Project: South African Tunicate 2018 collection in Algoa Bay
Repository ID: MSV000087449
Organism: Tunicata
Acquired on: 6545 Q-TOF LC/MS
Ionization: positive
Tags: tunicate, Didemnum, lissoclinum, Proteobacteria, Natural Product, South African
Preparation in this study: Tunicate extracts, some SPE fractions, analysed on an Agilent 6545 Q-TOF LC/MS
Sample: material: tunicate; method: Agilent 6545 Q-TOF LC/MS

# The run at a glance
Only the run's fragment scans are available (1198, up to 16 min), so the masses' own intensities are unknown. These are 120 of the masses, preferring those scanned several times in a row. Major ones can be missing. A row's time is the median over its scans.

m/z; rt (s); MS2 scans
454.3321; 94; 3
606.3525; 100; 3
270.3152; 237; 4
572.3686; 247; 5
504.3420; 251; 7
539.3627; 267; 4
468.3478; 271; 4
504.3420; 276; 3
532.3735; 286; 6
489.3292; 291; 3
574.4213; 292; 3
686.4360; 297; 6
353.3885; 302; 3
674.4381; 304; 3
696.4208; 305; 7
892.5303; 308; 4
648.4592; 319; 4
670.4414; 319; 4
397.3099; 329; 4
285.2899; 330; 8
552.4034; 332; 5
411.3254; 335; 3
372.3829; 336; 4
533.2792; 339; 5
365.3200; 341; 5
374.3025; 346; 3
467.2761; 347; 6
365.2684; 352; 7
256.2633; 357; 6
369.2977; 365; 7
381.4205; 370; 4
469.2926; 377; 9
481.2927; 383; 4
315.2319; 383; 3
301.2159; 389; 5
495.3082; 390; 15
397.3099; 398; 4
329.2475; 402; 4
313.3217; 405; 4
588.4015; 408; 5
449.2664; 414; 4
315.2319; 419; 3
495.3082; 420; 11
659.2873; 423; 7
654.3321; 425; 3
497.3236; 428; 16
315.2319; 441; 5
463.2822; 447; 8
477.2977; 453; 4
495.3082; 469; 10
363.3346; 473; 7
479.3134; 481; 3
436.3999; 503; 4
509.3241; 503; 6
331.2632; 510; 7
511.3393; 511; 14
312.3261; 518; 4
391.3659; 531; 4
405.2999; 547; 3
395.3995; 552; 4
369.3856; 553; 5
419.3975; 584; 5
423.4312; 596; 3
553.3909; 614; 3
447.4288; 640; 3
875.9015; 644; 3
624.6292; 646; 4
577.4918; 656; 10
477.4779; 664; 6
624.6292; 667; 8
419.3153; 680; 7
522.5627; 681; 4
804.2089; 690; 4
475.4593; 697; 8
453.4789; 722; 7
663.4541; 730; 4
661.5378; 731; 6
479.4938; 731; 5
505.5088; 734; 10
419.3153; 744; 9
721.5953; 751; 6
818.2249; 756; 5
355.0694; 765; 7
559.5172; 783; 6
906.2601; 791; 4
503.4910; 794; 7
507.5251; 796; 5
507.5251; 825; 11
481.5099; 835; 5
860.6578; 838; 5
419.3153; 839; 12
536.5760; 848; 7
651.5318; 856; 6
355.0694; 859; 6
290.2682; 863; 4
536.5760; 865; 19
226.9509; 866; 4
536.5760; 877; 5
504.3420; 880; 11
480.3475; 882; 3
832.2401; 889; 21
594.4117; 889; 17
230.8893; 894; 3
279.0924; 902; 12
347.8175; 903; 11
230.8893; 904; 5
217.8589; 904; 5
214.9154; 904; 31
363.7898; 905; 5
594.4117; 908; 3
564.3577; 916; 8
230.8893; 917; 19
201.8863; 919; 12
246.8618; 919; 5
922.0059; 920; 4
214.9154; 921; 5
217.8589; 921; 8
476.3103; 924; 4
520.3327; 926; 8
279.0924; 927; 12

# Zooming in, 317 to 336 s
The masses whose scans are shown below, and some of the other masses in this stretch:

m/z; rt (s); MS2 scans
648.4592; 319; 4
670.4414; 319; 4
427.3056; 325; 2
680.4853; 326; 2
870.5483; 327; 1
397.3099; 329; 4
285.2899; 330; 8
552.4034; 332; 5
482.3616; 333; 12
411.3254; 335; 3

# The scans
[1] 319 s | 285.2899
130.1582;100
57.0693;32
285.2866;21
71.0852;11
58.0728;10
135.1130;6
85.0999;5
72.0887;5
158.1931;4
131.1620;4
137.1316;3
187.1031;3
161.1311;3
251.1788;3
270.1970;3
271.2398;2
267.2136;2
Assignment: C17H37N2O+; most likely C17H36N2O as [M+H]+. No structure assigned. A better scan would help confirm this. Confidence 0.78.
Structure candidates for C17H36N2O [M+H]+, most likely first: 0.05 1,3-dioctylurea, CCCCCCCCNC(=O)NCCCCCCCC; 0.03 1-(2-ethylhexyl)-3-octylurea, CCCCCCCCNC(=O)NCC(CC)CCCC; 0.03 1,3-bis(2-ethylhexyl)urea, CCCCC(CC)CNC(=O)NCC(CC)CCCC; 0.89 something else
Assigned peaks: 285.2866 C17H37N2O+ precursor; 130.1582 C8H20N+; 85.0999 C6H13+; 71.0852 C5H11+; 57.0693 C4H9+

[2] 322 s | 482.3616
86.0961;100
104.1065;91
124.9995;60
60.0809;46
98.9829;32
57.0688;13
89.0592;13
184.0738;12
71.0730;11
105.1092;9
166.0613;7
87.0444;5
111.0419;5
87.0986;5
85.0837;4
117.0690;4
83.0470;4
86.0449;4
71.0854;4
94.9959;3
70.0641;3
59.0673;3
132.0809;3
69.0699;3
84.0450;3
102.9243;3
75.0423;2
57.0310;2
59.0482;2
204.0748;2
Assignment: C24H53NO6P+; most likely C24H52NO6P as [M+H]+. No structure assigned. Confidence 0.80. Likely class: Glycerophospholipids.
Assigned peaks: 166.0613 C5H13NO3P+; 124.9995 C2H6O4P+; 104.1065 C5H14NO+; 98.9829 H4O4P+; 87.0444 C4H7O2+; 86.0961 C5H12N+; 60.0809 C3H10N+; 57.0688 C4H9+

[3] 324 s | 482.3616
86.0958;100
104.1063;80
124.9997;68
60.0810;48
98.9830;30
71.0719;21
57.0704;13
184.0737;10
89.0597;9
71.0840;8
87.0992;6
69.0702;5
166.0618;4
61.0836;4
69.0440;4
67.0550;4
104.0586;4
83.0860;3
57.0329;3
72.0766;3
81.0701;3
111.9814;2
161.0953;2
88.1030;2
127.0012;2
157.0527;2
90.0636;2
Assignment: C24H53NO6P+; most likely C24H52NO6P as [M+H]+. No structure assigned. Confidence 0.81. Likely class: Glycerophospholipids.
Assigned peaks: 166.0618 C5H13NO3P+; 124.9997 C2H6O4P+; 104.1063 C5H14NO+; 98.9830 H4O4P+; 86.0958 C5H12N+; 69.0702 C5H9+; 60.0810 C3H10N+; 57.0704 C4H9+

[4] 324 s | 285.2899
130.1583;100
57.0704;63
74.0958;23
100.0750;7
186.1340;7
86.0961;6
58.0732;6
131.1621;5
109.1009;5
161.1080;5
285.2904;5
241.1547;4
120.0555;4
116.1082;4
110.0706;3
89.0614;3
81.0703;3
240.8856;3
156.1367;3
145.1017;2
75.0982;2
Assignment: [M+H]+ of C17H36N2O; best candidate, uncertain: 1,1,3,3-Tetrabutylurea, CCCCN(CCCC)C(O)=[N+](CCCC)CCCC. Confidence 0.70.
Structure candidates for C17H37N2O [M+H]+, most likely first: 0.70 1,1,3,3-Tetrabutylurea, CCCCN(CCCC)C(O)=[N+](CCCC)CCCC; 0.30 something else
Assigned peaks: 285.2904 C17H37N2O+ precursor; 130.1583 C8H20N+; 109.1009 C8H13+; 100.0750 C5H10NO+; 86.0961 C5H12N+; 74.0958 C4H12N+; 57.0704 C4H9+

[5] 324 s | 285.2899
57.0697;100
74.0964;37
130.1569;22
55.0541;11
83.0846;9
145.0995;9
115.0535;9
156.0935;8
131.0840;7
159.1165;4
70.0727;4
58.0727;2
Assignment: [M+H]+ of C17H36N2O; best candidate, uncertain: 1,1,3,3-Tetrabutylurea, CCCCN(CCCC)C(O)=[N+](CCCC)CCCC. Confidence 0.57.
Structure candidates, most likely first: 0.57 1,1,3,3-Tetrabutylurea, CCCCN(CCCC)C(O)=[N+](CCCC)CCCC as [M+H]+; 0.04 1,1-dibutyl-3-octylurea, CCCCCCCCNC(=O)N(CCCC)CCCC as [M+H]+; 0.39 something else
Assigned peaks: 83.0846 C6H11+; 74.0964 C4H12N+; 57.0697 C4H9+; 55.0541 C4H7+

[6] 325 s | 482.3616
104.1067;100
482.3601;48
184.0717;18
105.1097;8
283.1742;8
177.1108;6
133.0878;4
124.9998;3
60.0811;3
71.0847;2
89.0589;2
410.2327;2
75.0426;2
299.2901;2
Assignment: C24H53NO6P+; most likely C24H52NO6P as [M+H]+. No structure assigned. Confidence 0.93.
Assigned peaks: 482.3601 C24H53NO6P+ precursor; 184.0717 C5H15NO4P+; 104.1067 C5H14NO+

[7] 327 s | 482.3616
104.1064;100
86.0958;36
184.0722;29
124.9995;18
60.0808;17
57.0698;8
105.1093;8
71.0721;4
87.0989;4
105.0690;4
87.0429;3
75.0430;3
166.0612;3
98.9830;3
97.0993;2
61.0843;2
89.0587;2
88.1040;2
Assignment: C24H53NO6P+; most likely C24H52NO6P as [M+H]+. No structure assigned. Confidence 0.94. Likely class: Glycerophospholipids.
Assigned peaks: 184.0722 C5H15NO4P+; 124.9995 C2H6O4P+; 104.1064 C5H14NO+; 86.0958 C5H12N+; 60.0808 C3H10N+; 57.0698 C4H9+

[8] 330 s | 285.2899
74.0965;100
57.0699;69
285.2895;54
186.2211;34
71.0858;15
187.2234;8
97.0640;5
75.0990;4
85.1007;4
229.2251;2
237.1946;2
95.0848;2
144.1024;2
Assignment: C17H37N2O+; most likely C17H36N2O as [M+H]+. No structure assigned. Confidence 0.99. Likely class: Organic carbonic acids and derivatives.
Structure candidates for C17H36N2O [M+H]+, most likely first: 0.19 1-butyl-3-dodecylurea, CCCCCCCCCCCCNC(=O)NCCCC; 0.81 something else
Assigned peaks: 285.2895 C17H37N2O+ precursor; 186.2211 C12H28N+ (loss of C5H9NO); 97.0640 C6H9O+; 74.0965 C4H12N+; 71.0858 C5H11+; 57.0699 C4H9+

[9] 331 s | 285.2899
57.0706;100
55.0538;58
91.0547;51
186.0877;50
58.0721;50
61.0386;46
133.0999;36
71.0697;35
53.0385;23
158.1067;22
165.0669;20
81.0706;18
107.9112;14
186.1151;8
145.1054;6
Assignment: Ion formula C17H37N2O+; adduct and structure open. A better scan would help confirm this.

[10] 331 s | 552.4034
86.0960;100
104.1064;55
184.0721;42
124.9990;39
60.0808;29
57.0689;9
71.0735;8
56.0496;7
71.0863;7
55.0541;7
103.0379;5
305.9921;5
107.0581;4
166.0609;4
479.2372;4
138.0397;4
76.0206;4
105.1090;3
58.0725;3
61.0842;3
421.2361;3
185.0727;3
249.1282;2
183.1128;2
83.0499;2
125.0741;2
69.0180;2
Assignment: Level 3: LPC 20:0 | C28H58NO7P | [M+H]+. The spectrum gives chain length, not branching or attachment site.
Assigned peaks: 184.0721 C5H15NO4P+; 124.9990 C2H6O4P+; 104.1064 C5H14NO+; 103.0379 C4H7O3+; 86.0960 C5H12N+; 60.0808 C3H10N+; 57.0689 C4H9+; 56.0496 C3H6N+; 55.0541 C4H7+

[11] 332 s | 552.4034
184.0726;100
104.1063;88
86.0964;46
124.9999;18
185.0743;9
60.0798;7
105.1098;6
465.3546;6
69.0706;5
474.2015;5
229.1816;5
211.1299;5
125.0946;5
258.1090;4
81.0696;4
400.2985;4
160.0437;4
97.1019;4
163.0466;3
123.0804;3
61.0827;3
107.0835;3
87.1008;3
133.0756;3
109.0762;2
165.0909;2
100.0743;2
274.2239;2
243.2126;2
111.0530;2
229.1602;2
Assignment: LPC 20:0, C28H58NO7P, [M+H]+; lysophosphatidylcholine by its class-specific fragments. Branching and the place of the chain on the backbone are not determined.
Assigned peaks: 258.1090 C8H21NO6P+; 184.0726 C5H15NO4P+; 125.0946 C8H13O+; 124.9999 C2H6O4P+; 104.1063 C5H14NO+; 86.0964 C5H12N+; 60.0798 C3H10N+

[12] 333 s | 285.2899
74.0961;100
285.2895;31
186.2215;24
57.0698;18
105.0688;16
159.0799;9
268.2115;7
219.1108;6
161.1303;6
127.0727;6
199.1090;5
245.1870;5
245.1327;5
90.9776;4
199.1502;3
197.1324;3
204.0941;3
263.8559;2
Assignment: Ion formula C17H37N2O+; adduct and structure open. A better scan would help confirm this. Confidence 0.92.
Assigned peaks: 285.2895 C17H37N2O+ precursor; 186.2215 C12H28N+ (loss of C5H9NO); 105.0688 C8H9+; 74.0961 C4H12N+; 57.0698 C4H9+

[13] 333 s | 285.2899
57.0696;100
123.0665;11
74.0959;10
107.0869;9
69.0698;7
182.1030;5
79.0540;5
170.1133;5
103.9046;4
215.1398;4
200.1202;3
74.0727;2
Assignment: C17H37N2O+; most likely C17H36N2O as [M+H]+. No structure assigned. Confidence 0.80.
Structure candidates for C17H36N2O [M+H]+, most likely first: 0.13 N-[3-(Dimethylamino)propyl]dodecanamide, CCCCCCCCCCCC(=O)NCCCN(C)C; 0.87 something else
Assigned peaks: 79.0540 C6H7+; 74.0959 C4H12N+; 69.0698 C5H9+; 57.0696 C4H9+

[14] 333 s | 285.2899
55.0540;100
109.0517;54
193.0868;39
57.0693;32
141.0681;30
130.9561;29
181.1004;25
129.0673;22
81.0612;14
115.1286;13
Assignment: Ion formula C17H37N2O+; adduct and structure open. A better scan would help confirm this.

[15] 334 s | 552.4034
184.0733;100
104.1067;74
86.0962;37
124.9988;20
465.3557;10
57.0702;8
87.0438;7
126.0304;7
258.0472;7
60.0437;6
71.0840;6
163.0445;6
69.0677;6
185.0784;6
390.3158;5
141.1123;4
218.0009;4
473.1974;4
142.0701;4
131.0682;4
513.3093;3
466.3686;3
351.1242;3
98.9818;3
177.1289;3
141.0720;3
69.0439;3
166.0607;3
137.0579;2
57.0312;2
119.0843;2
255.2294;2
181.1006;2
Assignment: lysophosphatidylcholine; LPC 20:0; C28H58NO7P; [M+H]+. Branching and the place of the chain on the backbone are not determined.
Assigned peaks: 184.0733 C5H15NO4P+; 126.0304 C2H9NO3P+; 124.9988 C2H6O4P+; 104.1067 C5H14NO+; 87.0438 C4H7O2+; 86.0962 C5H12N+; 60.0437 C2H6NO+; 57.0702 C4H9+

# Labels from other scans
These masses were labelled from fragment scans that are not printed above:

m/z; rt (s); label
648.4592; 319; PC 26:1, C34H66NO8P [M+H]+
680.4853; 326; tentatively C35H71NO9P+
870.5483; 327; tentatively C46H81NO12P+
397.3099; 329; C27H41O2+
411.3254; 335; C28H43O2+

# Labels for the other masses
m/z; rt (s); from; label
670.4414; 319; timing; probably [M+Na]+ of the molecule that gives 648.4592 (PC 26:1)
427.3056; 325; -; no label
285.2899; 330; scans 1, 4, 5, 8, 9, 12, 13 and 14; tentatively 1,1,3,3-Tetrabutylurea, C17H36N2O [M+H]+, usually a lab contaminant
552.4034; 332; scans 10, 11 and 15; LPC 20:0, C28H58NO7P [M+H]+
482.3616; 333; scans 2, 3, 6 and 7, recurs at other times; probably C24H52NO6P [M+H]+ (perhaps background, or a peak's tail)

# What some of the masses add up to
- At 319 s, 2 masses probably come from one molecule, PC 26:1 (C34H66NO8P): 648.4592 [M+H]+ and 670.4414 [M+Na]+.